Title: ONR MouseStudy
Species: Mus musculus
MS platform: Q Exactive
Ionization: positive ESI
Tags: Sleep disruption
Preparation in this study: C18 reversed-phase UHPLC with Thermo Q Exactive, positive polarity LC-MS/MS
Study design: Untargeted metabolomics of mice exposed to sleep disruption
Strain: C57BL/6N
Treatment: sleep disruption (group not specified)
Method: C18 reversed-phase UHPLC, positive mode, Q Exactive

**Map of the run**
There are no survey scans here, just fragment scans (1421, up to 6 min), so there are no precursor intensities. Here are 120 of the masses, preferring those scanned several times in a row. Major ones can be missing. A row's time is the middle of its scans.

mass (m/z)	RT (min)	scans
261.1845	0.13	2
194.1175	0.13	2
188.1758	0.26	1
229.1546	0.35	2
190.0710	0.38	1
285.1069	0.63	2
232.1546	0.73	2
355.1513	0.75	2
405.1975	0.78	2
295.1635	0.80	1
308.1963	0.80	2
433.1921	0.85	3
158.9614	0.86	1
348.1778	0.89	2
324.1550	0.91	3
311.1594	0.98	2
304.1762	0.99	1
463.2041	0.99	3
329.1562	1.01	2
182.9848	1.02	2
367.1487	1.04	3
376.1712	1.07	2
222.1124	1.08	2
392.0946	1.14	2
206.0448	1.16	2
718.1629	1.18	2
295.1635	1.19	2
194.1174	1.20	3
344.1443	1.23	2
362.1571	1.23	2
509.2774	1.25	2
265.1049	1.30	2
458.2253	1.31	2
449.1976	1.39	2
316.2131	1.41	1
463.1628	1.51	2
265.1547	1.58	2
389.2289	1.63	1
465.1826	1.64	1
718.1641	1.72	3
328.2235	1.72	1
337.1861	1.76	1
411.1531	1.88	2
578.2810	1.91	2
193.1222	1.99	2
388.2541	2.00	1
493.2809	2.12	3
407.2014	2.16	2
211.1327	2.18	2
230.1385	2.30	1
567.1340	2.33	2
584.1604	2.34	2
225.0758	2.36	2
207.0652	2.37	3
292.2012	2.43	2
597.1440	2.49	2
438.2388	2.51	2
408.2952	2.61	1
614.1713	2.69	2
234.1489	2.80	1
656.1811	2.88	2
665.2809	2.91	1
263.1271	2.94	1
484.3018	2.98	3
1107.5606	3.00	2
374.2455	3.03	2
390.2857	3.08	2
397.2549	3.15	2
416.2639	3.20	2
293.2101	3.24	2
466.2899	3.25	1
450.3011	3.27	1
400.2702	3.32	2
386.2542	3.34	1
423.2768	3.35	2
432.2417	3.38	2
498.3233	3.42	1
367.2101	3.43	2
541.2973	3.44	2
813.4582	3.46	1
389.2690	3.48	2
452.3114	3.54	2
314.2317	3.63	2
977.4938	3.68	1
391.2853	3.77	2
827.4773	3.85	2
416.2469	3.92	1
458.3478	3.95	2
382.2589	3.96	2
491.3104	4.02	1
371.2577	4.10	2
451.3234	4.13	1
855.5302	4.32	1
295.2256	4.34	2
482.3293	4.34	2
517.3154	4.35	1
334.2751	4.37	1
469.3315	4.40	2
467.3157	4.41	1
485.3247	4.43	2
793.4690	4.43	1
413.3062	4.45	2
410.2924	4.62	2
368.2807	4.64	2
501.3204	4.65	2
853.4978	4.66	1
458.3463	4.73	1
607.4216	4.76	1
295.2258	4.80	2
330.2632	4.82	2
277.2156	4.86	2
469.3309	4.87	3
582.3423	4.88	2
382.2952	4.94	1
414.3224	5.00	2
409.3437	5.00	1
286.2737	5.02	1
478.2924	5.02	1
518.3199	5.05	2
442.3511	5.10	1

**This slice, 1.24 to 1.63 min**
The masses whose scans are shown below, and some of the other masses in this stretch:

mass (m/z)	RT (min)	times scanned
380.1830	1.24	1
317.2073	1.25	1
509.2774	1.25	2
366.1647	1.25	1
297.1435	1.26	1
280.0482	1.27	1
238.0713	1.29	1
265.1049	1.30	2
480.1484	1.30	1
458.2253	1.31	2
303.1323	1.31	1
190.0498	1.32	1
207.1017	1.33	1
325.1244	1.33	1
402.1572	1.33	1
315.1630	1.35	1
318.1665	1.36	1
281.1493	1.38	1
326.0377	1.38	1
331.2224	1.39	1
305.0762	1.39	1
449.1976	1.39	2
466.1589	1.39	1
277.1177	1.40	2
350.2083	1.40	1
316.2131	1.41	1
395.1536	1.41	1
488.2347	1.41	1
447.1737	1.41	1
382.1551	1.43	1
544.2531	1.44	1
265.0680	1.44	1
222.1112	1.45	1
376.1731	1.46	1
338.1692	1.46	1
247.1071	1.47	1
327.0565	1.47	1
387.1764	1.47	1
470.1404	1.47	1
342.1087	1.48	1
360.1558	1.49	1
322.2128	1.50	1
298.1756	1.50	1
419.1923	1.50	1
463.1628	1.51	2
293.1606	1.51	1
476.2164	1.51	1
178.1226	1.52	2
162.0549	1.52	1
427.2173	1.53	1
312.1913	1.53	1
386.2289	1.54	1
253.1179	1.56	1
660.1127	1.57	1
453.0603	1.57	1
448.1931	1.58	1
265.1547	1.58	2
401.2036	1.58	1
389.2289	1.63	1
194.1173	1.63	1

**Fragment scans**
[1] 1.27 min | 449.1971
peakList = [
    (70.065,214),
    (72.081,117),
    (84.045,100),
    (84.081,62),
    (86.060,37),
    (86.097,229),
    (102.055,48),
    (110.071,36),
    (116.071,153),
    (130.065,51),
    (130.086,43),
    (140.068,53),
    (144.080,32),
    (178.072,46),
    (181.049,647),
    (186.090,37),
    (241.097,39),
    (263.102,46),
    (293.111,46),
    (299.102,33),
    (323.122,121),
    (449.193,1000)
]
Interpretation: Low-mass fragments fit 130.086 C6H12NO2+, 130.065 C9H8N+, 116.071 C5H10NO2+, 102.055 C4H8NO2+, 86.097 C5H12N+, 86.060 C4H8NO+, 84.081 C5H10N+, 84.045 C4H6NO+, 72.081 C4H10N+, 70.065 C4H8N+. Commonly read as 86.097 (leucine or isoleucine immonium), 84.045 (glutamate or glutamine fragment), 70.065 (proline immonium), though other structures fit.

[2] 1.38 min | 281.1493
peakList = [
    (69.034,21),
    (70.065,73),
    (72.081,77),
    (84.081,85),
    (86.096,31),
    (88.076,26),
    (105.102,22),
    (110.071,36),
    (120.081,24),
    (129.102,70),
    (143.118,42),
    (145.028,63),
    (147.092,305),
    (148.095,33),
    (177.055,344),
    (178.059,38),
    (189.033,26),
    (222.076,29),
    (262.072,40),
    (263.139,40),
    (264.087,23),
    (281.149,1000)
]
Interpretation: C14H21N2O4+; most likely C14H20N2O4 as [M+H]+. No structure assigned.
Annotated peaks: 281.149 precursor; 263.139 C14H19N2O3+; 222.076 C11H12NO4+; 177.055 C10H9O3+; 147.092 C9H11N2+; 145.028 C9H5O2+; 143.118 C7H15N2O+; 129.102 C6H13N2O+; 120.081 C8H10N+; 105.102 C4H13N2O+; 88.076 C4H10NO+; 86.096 C5H12N+; 84.081 C5H10N+; 72.081 C4H10N+; 70.065 C4H8N+; 69.034 C4H5O+

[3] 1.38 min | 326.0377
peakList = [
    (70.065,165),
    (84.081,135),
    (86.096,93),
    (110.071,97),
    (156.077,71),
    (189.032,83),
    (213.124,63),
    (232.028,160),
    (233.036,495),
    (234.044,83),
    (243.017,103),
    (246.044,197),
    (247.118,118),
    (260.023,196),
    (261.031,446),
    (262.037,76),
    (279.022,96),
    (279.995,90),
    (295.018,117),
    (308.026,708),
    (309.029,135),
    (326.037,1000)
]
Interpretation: [M+H]+ of C11H11N5O3S2, probably Urothion, CSc1c(C(O)CO)sc2nc3nc(N)[nH]c(=O)c3nc12. Likely class: Pteridines and derivatives.
Candidates for C11H11N5O3S2 [M+H]+, with the chance of each: Urothion, CSc1c(C(O)CO)sc2nc3nc(N)[nH]c(=O)c3nc12 (76%); not listed (24%)
Annotated peaks: 326.037 precursor; 308.026 C11H10N5O2S2+; 295.018 C10H9N5O2S2+•; 279.995 C9H6N5O2S2+; 261.031 C10H7N5O2S+•; 260.023 C10H6N5O2S+; 246.044 C10H8N5OS+; 234.044 C9H8N5OS+; 233.036 C9H7N5OS+•; 232.028 C9H6N5OS+; 189.032 C6H9N2O3S+; 110.071 C5H8N3+; 70.065 C4H8N+

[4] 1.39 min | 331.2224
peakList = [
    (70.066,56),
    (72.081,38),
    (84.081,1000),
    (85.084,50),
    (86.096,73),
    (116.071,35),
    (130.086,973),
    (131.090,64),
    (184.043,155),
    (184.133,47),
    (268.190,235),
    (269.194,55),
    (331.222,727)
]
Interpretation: C16H31N2O5+; most likely C16H30N2O5 as [M+H]+. No structure assigned. Likely class: Carboxylic acids and derivatives.
Candidates for C16H30N2O5 [M+H]+, with the chance of each: NC(CCCCNC(=O)CCCCCCCCC(=O)O)C(=O)O (in silico) (12%); NCCCCC(NC(=O)CCCCCCCCC(=O)O)C(=O)O (in silico) (7%); not listed (81%)
Annotated peaks: 331.222 precursor; 268.190 C15H26NO3+; 184.133 C10H18NO2+; 130.086 C6H12NO2+; 86.096 C5H12N+; 84.081 C5H10N+; 70.066 C4H8N+

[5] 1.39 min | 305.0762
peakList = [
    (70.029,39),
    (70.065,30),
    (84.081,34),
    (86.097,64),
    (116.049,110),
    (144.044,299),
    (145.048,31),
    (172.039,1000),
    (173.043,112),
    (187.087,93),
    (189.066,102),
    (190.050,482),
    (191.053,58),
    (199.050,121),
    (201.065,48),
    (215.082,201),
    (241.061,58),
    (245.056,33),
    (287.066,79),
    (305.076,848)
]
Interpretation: Tentatively 2-(2-oxo-1,2-dihydroquinoline-4-carboxamido)succinic acid, O=C(O)CC(NC(=O)c1cc(O)nc2ccccc12)C(=O)O or a related isomer (C14H12N2O6, [M+H]+). Likely class: Carboxylic acids and derivatives.
Candidates for C14H12N2O6 [M+H]+, with the chance of each: 2-(2-oxo-1,2-dihydroquinoline-4-carboxamido)succinic acid, O=C(O)CC(NC(=O)c1cc(O)nc2ccccc12)C(=O)O (30%); not listed (70%)
Annotated peaks: 305.076 precursor; 287.066 C14H11N2O5+; 241.061 C13H9N2O3+; 215.082 C12H11N2O2+; 201.065 C11H9N2O2+; 199.050 C11H7N2O2+; 190.050 C10H8NO3+; 189.066 C10H9N2O2+; 187.087 C11H11N2O+; 172.039 C10H6NO2+; 144.044 C9H6NO+; 116.049 C8H6N+

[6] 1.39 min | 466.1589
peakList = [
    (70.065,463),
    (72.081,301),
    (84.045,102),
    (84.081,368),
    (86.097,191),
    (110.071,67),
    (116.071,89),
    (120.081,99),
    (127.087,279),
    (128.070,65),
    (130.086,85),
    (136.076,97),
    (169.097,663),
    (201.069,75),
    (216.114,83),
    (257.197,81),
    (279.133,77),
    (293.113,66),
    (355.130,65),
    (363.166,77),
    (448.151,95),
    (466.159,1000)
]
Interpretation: Low-mass fragments fit 130.086 C6H12NO2+, 127.087 C6H11N2O+, 120.081 C8H10N+, 116.071 C5H10NO2+, 86.097 C5H12N+, 84.081 C5H10N+, 84.045 C4H6NO+, 72.081 C4H10N+, 70.065 C4H8N+. Commonly read as 86.097 (leucine or isoleucine immonium), 84.081 (lysine or pipecolate immonium), 84.045 (glutamate or glutamine fragment), though other structures fit. Tentative formulas, best first: C17H29N3O10P+, score 0.19.

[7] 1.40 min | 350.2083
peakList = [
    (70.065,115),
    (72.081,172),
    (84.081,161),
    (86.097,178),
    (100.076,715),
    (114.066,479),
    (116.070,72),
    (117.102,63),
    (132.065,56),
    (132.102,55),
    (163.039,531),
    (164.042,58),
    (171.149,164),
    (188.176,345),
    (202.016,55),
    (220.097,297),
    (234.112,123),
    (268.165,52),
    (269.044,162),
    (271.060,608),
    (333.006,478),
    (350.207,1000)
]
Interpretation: C18H28N3O4+; most likely C18H27N3O4 as [M+H]+. No structure assigned.
Candidates for C18H27N3O4 [M+H]+, with the chance of each: CC(=O)NCCCNCCCCNC(=O)C=Cc1ccc(O)c(O)c1 (in silico) (17%); not listed (83%)
Annotated peaks: 350.207 precursor; 268.165 C13H22N3O3+; 234.112 C13H16NO3+; 220.097 C12H14NO3+; 188.176 C9H22N3O+; 171.149 C9H19N2O+; 163.039 C9H7O3+; 132.102 C6H14NO2+; 132.065 C5H10NO3+; 117.102 C5H13N2O+; 114.066 C4H8N3O+; 100.076 C5H10NO+; 86.097 C5H12N+; 84.081 C5H10N+; 72.081 C4H10N+; 70.065 C4H8N+

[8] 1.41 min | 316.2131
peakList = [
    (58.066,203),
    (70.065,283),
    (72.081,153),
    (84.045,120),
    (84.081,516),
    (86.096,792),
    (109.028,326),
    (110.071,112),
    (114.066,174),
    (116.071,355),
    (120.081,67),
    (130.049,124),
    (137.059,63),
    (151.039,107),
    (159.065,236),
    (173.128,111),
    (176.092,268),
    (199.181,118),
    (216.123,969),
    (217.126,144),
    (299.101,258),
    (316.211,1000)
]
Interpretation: Tentative composition C16H30NO5+. A better scan would help confirm this.
Candidates for C16H29NO5 [M+H]+, with the chance of each: COC(=O)CCC(=O)OCCN1C(C)(C)CC(O)CC1(C)C (20%); C=C(CC(=O)OC)OOCCN1C(C)(C)CC(O)CC1(C)C (14%); COC(=O)CCC(=O)OCCN1C(C)(C)CCC(O)C1(C)C (4%); not listed (62%)
Annotated peaks: 316.211 precursor; 216.123 C10H18NO4+; 176.092 C7H14NO4+; 159.065 C7H11O4+; 151.039 C8H7O3+; 137.059 C8H9O2+; 130.049 C5H8NO3+; 120.081 C8H10N+; 116.071 C5H10NO2+; 109.028 C6H5O2+; 86.096 C5H12N+; 84.081 C5H10N+; 84.045 C4H6NO+; 72.081 C4H10N+; 70.065 C4H8N+; 58.066 C3H8N+

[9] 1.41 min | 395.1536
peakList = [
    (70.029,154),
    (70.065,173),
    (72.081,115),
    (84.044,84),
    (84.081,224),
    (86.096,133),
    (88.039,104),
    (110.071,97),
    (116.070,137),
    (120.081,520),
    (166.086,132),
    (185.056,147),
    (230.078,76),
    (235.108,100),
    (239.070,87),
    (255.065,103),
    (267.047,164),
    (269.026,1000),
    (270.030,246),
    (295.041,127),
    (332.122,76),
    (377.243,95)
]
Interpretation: Low-mass fragments fit 120.081 C8H10N+, 116.070 C5H10NO2+, 110.071 C5H8N3+, 88.039 C3H6NO2+, 86.096 C5H12N+, 84.081 C5H10N+, 84.044 C4H6NO+, 72.081 C4H10N+, 70.065 C4H8N+, 70.029 C3H4NO+. Commonly read as 120.081 (phenylalanine immonium), 84.081 (lysine or pipecolate immonium), 70.065 (proline immonium), though other structures fit.

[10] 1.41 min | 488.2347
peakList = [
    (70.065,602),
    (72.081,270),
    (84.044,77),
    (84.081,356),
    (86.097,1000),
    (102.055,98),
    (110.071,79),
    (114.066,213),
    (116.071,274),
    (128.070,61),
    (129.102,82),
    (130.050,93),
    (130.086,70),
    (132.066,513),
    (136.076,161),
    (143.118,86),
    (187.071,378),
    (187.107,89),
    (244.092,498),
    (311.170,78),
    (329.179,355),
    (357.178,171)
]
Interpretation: Tentative composition C20H34N5O9+.
Candidates for C20H33N5O9 [M+H]+, with the chance of each: Ac-SDKP, CC(=O)NC(CO)C(=O)NC(CC(=O)O)C(=O)NC(CCCCN)C(=O)N1CCCC1C(=O)O (46%); not listed (54%)
Annotated peaks: 357.178 C15H25N4O6+; 244.092 C9H14N3O5+; 187.107 C8H15N2O3+; 187.071 C7H11N2O4+; 143.118 C7H15N2O+; 136.076 C8H10NO+; 132.066 C5H10NO3+; 130.086 C6H12NO2+; 130.050 C5H8NO3+; 129.102 C6H13N2O+; 116.071 C5H10NO2+; 114.066 C4H8N3O+; 110.071 C5H8N3+; 102.055 C4H8NO2+; 86.097 C5H12N+; 84.081 C5H10N+; 84.044 C4H6NO+; 72.081 C4H10N+; 70.065 C4H8N+

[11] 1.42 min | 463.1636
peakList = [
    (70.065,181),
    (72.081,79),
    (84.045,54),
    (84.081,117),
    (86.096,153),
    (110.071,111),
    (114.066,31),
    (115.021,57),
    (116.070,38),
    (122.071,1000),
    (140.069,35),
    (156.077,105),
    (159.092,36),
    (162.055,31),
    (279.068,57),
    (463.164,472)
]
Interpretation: Low-mass fragments fit 156.077 C6H10N3O2+, 86.096 C5H12N+, 84.081 C5H10N+, 84.045 C4H6NO+, 72.081 C4H10N+, 70.065 C4H8N+. Commonly read as 86.096 (leucine or isoleucine immonium), 70.065 (proline immonium), though other structures fit. Tentative formulas, best first: C21H27N4O6S+, score 0.13.

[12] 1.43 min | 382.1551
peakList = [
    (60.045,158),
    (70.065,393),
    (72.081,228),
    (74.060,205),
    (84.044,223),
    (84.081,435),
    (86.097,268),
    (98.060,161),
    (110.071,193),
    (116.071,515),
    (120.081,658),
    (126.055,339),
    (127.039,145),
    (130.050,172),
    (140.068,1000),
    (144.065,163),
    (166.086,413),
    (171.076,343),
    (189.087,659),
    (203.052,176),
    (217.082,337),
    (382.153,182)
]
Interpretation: Low-mass fragments fit 144.065 C6H10NO3+, 130.050 C5H8NO3+, 127.039 C6H7O3+, 120.081 C8H10N+, 116.071 C5H10NO2+, 86.097 C5H12N+, 84.081 C5H10N+, 84.044 C4H6NO+, 74.060 C3H8NO+, 72.081 C4H10N+, 70.065 C4H8N+, 60.045 C2H6NO+. Commonly read as 120.081 (phenylalanine immonium), 86.097 (leucine or isoleucine immonium), 84.081 (lysine or pipecolate immonium), though other structures fit.

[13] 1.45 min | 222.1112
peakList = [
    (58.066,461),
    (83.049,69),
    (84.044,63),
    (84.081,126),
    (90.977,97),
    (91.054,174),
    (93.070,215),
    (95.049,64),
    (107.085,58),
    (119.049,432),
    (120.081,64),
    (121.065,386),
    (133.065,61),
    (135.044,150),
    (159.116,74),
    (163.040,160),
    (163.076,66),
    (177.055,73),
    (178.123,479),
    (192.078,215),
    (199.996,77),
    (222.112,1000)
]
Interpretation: Composition C12H16NO3+; not identified further.
Annotated peaks: 222.112 precursor; 192.078 C11H12O3+•; 178.123 C11H16NO+; 177.055 C10H9O3+; 163.076 C10H11O2+; 163.040 C9H7O3+; 135.044 C8H7O2+; 133.065 C9H9O+; 121.065 C8H9O+; 120.081 C8H10N+; 119.049 C8H7O+; 107.085 C8H11+; 95.049 C6H7O+; 93.070 C7H9+; 91.054 C7H7+; 84.081 C5H10N+; 84.044 C4H6NO+; 83.049 C5H7O+; 58.066 C3H8N+

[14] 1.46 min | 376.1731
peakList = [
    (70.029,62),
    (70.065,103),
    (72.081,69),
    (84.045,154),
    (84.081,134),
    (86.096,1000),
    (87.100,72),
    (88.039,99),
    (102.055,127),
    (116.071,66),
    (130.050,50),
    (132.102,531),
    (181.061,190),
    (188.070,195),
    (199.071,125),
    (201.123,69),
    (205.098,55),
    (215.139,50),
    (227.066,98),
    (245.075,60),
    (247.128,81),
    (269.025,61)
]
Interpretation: Tentatively Glu-Asp-Ile, CCC(C)C(NC(=O)C(CC(=O)O)NC(=O)C(N)CCC(=O)O)C(=O)O or a related isomer (C15H25N3O8, [M+H]+). Likely class: Polypeptides.
Candidates for C15H25N3O8 [M+H]+, with the chance of each: Glu-Asp-Ile, CCC(C)C(NC(=O)C(CC(=O)O)NC(=O)C(N)CCC(=O)O)C(=O)O (28%); Glu-Asp-Leu, CC(C)CC(NC(=O)C(CC(=O)O)NC(=O)C(N)CCC(=O)O)C(=O)O (5%); not listed (67%)
Annotated peaks: 247.128 C10H19N2O5+; 227.066 C9H11N2O5+; 215.139 C10H19N2O3+; 205.098 C11H13N2O2+; 201.123 C9H17N2O3+; 199.071 C8H11N2O4+; 188.070 C11H10NO2+; 181.061 C8H9N2O3+; 132.102 C6H14NO2+; 130.050 C5H8NO3+; 116.071 C5H10NO2+; 102.055 C4H8NO2+; 88.039 C3H6NO2+; 86.096 C5H12N+; 84.081 C5H10N+; 84.045 C4H6NO+; 72.081 C4H10N+; 70.065 C4H8N+; 70.029 C3H4NO+

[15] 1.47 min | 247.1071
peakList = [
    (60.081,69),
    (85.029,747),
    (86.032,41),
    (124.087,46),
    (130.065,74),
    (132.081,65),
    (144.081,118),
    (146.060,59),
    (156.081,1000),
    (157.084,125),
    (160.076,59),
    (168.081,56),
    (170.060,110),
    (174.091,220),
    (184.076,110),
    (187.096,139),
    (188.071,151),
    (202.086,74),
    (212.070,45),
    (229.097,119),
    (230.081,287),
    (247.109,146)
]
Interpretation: C13H15N2O3+; most likely C13H14N2O3 as [M+H]+. No structure assigned.
Candidates for C13H14N2O3 [M+H]+, with the chance of each: O=C(O)C1Cc2c([nH]c3ccccc23)C(CO)N1 (43%); 2-amino-5-(1H-indol-3-yl)-4-oxopentanoic acid, NC(CC(=O)Cc1c[nH]c2ccccc12)C(=O)O (4%); not listed (53%)
Annotated peaks: 247.109 precursor; 230.081 C13H12NO3+; 229.097 C13H13N2O2+; 212.070 C13H10NO2+; 202.086 C12H12NO2+; 188.071 C11H10NO2+; 184.076 C12H10NO+; 174.091 C11H12NO+; 170.060 C11H8NO+; 168.081 C12H10N+; 160.076 C10H10NO+; 156.081 C11H10N+; 146.060 C9H8NO+; 144.081 C10H10N+; 132.081 C9H10N+; 130.065 C9H8N+; 85.029 C4H5O2+; 60.081 C3H10N+

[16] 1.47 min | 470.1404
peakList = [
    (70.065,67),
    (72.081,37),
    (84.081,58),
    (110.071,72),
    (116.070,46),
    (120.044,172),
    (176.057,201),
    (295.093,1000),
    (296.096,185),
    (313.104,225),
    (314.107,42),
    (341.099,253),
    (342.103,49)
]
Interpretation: C20H20N7O7+; most likely C20H19N7O7 as [M+H]+. No structure assigned. Likely class: Carboxylic acids and derivatives.
Candidates for C20H19N7O7 [M+H]+, with the chance of each: N=c1nc(O)c2nc(CN(C=O)c3ccc(C(=O)NC(CCC(=O)O)C(=O)O)cc3)cnc2[nH]1 (45%); not listed (55%)
Annotated peaks: 341.099 C15H13N6O4+; 176.057 C7H6N5O+; 120.044 C7H6NO+; 116.070 C5H10NO2+; 110.071 C5H8N3+; 84.081 C5H10N+; 70.065 C4H8N+

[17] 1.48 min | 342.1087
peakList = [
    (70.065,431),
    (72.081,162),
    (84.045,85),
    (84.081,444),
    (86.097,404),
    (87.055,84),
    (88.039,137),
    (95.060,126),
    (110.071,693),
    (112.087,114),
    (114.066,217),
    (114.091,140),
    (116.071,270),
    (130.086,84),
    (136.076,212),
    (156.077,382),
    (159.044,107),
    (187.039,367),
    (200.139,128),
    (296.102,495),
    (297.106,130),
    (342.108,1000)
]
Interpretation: C17H16N3O5+; most likely C17H15N3O5 as [M+H]+. No structure assigned.
Annotated peaks: 342.108 precursor; 296.102 C16H14N3O3+; 187.039 C11H7O3+; 159.044 C10H7O2+; 156.077 C6H10N3O2+; 136.076 C8H10NO+; 116.071 C5H10NO2+; 114.066 C4H8N3O+; 112.087 C5H10N3+; 110.071 C5H8N3+; 95.060 C5H7N2+; 88.039 C3H6NO2+; 87.055 C3H7N2O+; 84.081 C5H10N+; 84.045 C4H6NO+; 70.065 C4H8N+

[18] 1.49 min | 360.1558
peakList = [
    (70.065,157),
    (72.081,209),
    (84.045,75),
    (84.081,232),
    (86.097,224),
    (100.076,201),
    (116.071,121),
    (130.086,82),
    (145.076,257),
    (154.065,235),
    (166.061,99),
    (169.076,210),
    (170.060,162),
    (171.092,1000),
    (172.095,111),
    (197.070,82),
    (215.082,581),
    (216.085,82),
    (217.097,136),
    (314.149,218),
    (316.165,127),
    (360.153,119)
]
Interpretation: C18H22N3O5+; most likely C18H21N3O5 as [M+H]+. No structure assigned.
Candidates for C18H21N3O5 [M+H]+, with the chance of each: CC(C)C(NC(=O)C1Cc2c([nH]c3ccccc23)C(C(=O)O)N1)C(=O)O (in silico) (10%); not listed (90%)
Annotated peaks: 360.153 precursor; 316.165 C17H22N3O3+; 314.149 C17H20N3O3+; 217.097 C12H13N2O2+; 215.082 C12H11N2O2+; 197.070 C12H9N2O+; 171.092 C11H11N2+; 170.060 C11H8NO+; 169.076 C11H9N2+; 166.061 C7H8N3O2+; 154.065 C11H8N+; 145.076 C9H9N2+; 130.086 C6H12NO2+; 116.071 C5H10NO2+; 100.076 C5H10NO+; 86.097 C5H12N+; 84.081 C5H10N+; 84.045 C4H6NO+; 72.081 C4H10N+; 70.065 C4H8N+

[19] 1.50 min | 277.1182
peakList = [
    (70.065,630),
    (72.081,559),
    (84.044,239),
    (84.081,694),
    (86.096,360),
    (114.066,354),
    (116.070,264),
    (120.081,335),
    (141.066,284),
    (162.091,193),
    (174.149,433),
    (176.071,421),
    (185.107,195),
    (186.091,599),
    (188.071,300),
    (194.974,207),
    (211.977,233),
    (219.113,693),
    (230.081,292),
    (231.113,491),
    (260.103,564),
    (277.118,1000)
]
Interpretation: C14H17N2O4+; most likely C14H16N2O4 as [M+H]+. No structure assigned.
Annotated peaks: 277.118 precursor; 231.113 C13H15N2O2+; 230.081 C13H12NO3+; 219.113 C12H15N2O2+; 188.071 C11H10NO2+; 186.091 C12H12NO+; 185.107 C12H13N2+; 176.071 C10H10NO2+; 162.091 C10H12NO+; 141.066 C6H9N2O2+; 120.081 C8H10N+; 116.070 C5H10NO2+; 86.096 C5H12N+; 84.081 C5H10N+; 84.044 C4H6NO+; 72.081 C4H10N+; 70.065 C4H8N+

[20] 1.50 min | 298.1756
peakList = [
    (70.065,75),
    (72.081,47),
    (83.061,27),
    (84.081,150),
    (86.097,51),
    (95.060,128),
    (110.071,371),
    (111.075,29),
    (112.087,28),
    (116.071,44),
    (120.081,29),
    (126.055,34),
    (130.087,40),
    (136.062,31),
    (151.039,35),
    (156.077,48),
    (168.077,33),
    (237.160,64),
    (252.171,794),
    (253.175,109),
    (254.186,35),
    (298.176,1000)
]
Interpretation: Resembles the [M+H]+ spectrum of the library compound (CCCCCCCCC(=O)NC(Cc1c[nH]cn1)C(=O)O, m/z 296.1969); the precursor differs by +O -CH2. So [M+H]+ of C14H23N3O4. The link is tentative.
Annotated peaks: 298.176 precursor; 254.186 C13H24N3O2+; 252.171 C13H22N3O2+; 237.160 C13H21N2O2+; 156.077 C6H10N3O2+; 120.081 C8H10N+; 116.071 C5H10NO2+; 112.087 C5H10N3+; 110.071 C5H8N3+; 95.060 C5H7N2+; 86.097 C5H12N+; 84.081 C5H10N+; 83.061 C4H7N2+; 72.081 C4H10N+; 70.065 C4H8N+

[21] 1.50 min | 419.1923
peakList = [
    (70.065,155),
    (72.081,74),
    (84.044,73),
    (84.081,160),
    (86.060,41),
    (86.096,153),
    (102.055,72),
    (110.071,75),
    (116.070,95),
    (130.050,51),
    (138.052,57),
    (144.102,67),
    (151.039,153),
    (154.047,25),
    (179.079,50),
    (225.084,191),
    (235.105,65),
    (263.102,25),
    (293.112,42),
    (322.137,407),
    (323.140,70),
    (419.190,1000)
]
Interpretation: C18H28N4NaO6+; most likely C18H28N4O6 as [M+Na]+. No structure assigned. Likely class: Polypeptides.
Annotated peaks: 419.190 precursor; 322.137 C13H21N3NaO5+; 263.102 C13H15N2O4+; 225.084 C8H14N2NaO4+; 179.079 C7H12N2NaO2+; 154.047 C5H9NNaO3+; 151.039 C8H7O3+; 144.102 C7H14NO2+; 138.052 C5H9NNaO2+; 130.050 C5H8NO3+; 116.070 C5H10NO2+; 110.071 C5H8N3+; 102.055 C4H8NO2+; 86.096 C5H12N+; 86.060 C4H8NO+; 84.081 C5H10N+; 84.044 C4H6NO+; 72.081 C4H10N+; 70.065 C4H8N+

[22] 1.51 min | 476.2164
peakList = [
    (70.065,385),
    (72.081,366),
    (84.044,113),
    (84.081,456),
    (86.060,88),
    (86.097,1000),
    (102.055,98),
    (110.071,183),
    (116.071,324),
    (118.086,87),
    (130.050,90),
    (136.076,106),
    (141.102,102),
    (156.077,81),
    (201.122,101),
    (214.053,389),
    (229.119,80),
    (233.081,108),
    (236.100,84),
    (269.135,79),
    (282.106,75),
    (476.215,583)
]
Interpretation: Low-mass fragments fit 141.102 C7H13N2O+, 130.050 C5H8NO3+, 118.086 C5H12NO2+, 116.071 C5H10NO2+, 102.055 C4H8NO2+, 86.097 C5H12N+, 86.060 C4H8NO+, 84.081 C5H10N+, 84.044 C4H6NO+, 72.081 C4H10N+, 70.065 C4H8N+. Commonly read as 86.097 (leucine or isoleucine immonium), 84.081 (lysine or pipecolate immonium), 70.065 (proline immonium), though other structures fit.

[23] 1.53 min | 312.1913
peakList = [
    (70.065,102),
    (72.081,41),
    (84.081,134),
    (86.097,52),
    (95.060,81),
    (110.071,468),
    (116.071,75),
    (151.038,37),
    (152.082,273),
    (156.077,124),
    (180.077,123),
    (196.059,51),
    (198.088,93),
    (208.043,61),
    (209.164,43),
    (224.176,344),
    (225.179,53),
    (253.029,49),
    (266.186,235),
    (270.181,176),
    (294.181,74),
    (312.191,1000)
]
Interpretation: C15H26N3O4+; most likely C15H25N3O4 as [M+H]+. No structure assigned. Likely class: Carboxylic acids and derivatives.
Annotated peaks: 312.191 precursor; 294.181 C15H24N3O3+; 270.181 C13H24N3O3+; 266.186 C14H24N3O2+; 224.176 C12H22N3O+; 209.164 C12H21N2O+; 198.088 C8H12N3O3+; 180.077 C8H10N3O2+; 156.077 C6H10N3O2+; 152.082 C7H10N3O+; 151.038 C8H7O3+; 116.071 C5H10NO2+; 110.071 C5H8N3+; 95.060 C5H7N2+; 86.097 C5H12N+; 84.081 C5H10N+; 72.081 C4H10N+; 70.065 C4H8N+

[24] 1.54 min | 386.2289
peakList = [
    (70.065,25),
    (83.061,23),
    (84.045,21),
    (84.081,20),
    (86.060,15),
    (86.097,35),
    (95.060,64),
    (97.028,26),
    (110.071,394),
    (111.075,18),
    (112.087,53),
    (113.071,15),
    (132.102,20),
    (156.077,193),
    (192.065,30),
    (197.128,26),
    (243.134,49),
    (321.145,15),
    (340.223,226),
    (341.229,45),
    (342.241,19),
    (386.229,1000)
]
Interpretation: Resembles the [M+H]+ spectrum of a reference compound (CCCCCC(C)NC(Cc1cnc[nH]1)C(=O)O, m/z 254.1863); the precursor differs by +C5H8O4. Ion C18H32N3O6+, neutral C18H31N3O6. The scaffold is a hypothesis.
Annotated peaks: 386.229 precursor; 342.241 C17H32N3O4+; 340.223 C17H30N3O4+; 156.077 C6H10N3O2+; 112.087 C5H10N3+; 110.071 C5H8N3+; 95.060 C5H7N2+; 83.061 C4H7N2+

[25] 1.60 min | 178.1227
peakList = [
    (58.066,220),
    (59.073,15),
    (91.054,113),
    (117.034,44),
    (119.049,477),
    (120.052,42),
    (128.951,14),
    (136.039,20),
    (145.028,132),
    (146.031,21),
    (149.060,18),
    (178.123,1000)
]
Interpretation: C11H16NO+; most likely C11H15NO as [M+H]+. No structure assigned. A better scan would help confirm this.
Annotated peaks: 178.123 precursor; 119.049 C8H7O+; 91.054 C7H7+; 58.066 C3H8N+

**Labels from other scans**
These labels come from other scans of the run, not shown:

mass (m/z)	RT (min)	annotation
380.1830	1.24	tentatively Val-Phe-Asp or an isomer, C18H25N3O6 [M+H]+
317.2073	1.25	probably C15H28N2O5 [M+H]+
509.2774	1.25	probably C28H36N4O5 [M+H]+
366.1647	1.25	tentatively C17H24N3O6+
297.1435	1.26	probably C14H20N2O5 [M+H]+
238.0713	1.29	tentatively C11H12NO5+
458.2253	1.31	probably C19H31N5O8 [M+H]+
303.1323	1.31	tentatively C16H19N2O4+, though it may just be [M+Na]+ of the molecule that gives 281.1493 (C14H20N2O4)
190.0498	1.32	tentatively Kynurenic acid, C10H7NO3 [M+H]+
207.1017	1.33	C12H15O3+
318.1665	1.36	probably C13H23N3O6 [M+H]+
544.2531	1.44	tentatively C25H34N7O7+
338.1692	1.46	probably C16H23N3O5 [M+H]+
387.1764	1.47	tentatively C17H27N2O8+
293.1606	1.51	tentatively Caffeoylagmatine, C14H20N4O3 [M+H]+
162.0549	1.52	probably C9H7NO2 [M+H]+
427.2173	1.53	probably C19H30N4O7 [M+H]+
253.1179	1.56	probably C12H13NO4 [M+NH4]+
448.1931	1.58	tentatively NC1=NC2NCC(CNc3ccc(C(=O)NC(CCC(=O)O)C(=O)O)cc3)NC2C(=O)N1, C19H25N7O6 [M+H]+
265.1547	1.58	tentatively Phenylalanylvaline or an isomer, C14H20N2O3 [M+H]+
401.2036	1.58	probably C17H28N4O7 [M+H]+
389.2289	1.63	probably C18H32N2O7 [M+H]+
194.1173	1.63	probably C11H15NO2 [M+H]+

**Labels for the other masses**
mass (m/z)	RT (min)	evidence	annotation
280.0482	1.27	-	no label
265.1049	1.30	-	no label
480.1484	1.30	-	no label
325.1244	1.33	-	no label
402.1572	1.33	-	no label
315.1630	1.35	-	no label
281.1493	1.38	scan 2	probably C14H20N2O4 [M+H]+
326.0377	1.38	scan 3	likely Urothion, C11H11N5O3S2 [M+H]+
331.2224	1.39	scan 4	probably C16H30N2O5 [M+H]+
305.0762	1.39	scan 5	tentatively 2-(2-oxo-1,2-dihydroquinoline-4-carboxamido)succinic acid or an isomer, C14H12N2O6 [M+H]+
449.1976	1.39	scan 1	no label
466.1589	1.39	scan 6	no label
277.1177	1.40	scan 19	probably C14H16N2O4 [M+H]+
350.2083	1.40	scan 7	probably C18H27N3O4 [M+H]+
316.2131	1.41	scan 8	tentatively C16H30NO5+
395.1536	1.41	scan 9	no label
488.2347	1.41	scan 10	tentatively C20H34N5O9+
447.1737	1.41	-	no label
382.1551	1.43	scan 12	no label
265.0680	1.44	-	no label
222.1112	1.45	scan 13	C12H16NO3+
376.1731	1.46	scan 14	tentatively Glu-Asp-Ile or an isomer, C15H25N3O8 [M+H]+
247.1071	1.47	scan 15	probably C13H14N2O3 [M+H]+
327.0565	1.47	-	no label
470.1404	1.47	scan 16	probably C20H19N7O7 [M+H]+
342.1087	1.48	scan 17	probably C17H15N3O5 [M+H]+
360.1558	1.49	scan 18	probably C18H21N3O5 [M+H]+
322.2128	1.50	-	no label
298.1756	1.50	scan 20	probably C14H23N3O4 [M+H]+
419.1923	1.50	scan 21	probably C18H28N4O6 [M+Na]+
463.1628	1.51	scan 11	no label
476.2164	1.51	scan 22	no label
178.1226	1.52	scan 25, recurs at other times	probably C11H15NO [M+H]+ (perhaps background, or a peak's tail)
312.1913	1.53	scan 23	probably C15H25N3O4 [M+H]+
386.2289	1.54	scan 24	probably C18H31N3O6 [M+H]+
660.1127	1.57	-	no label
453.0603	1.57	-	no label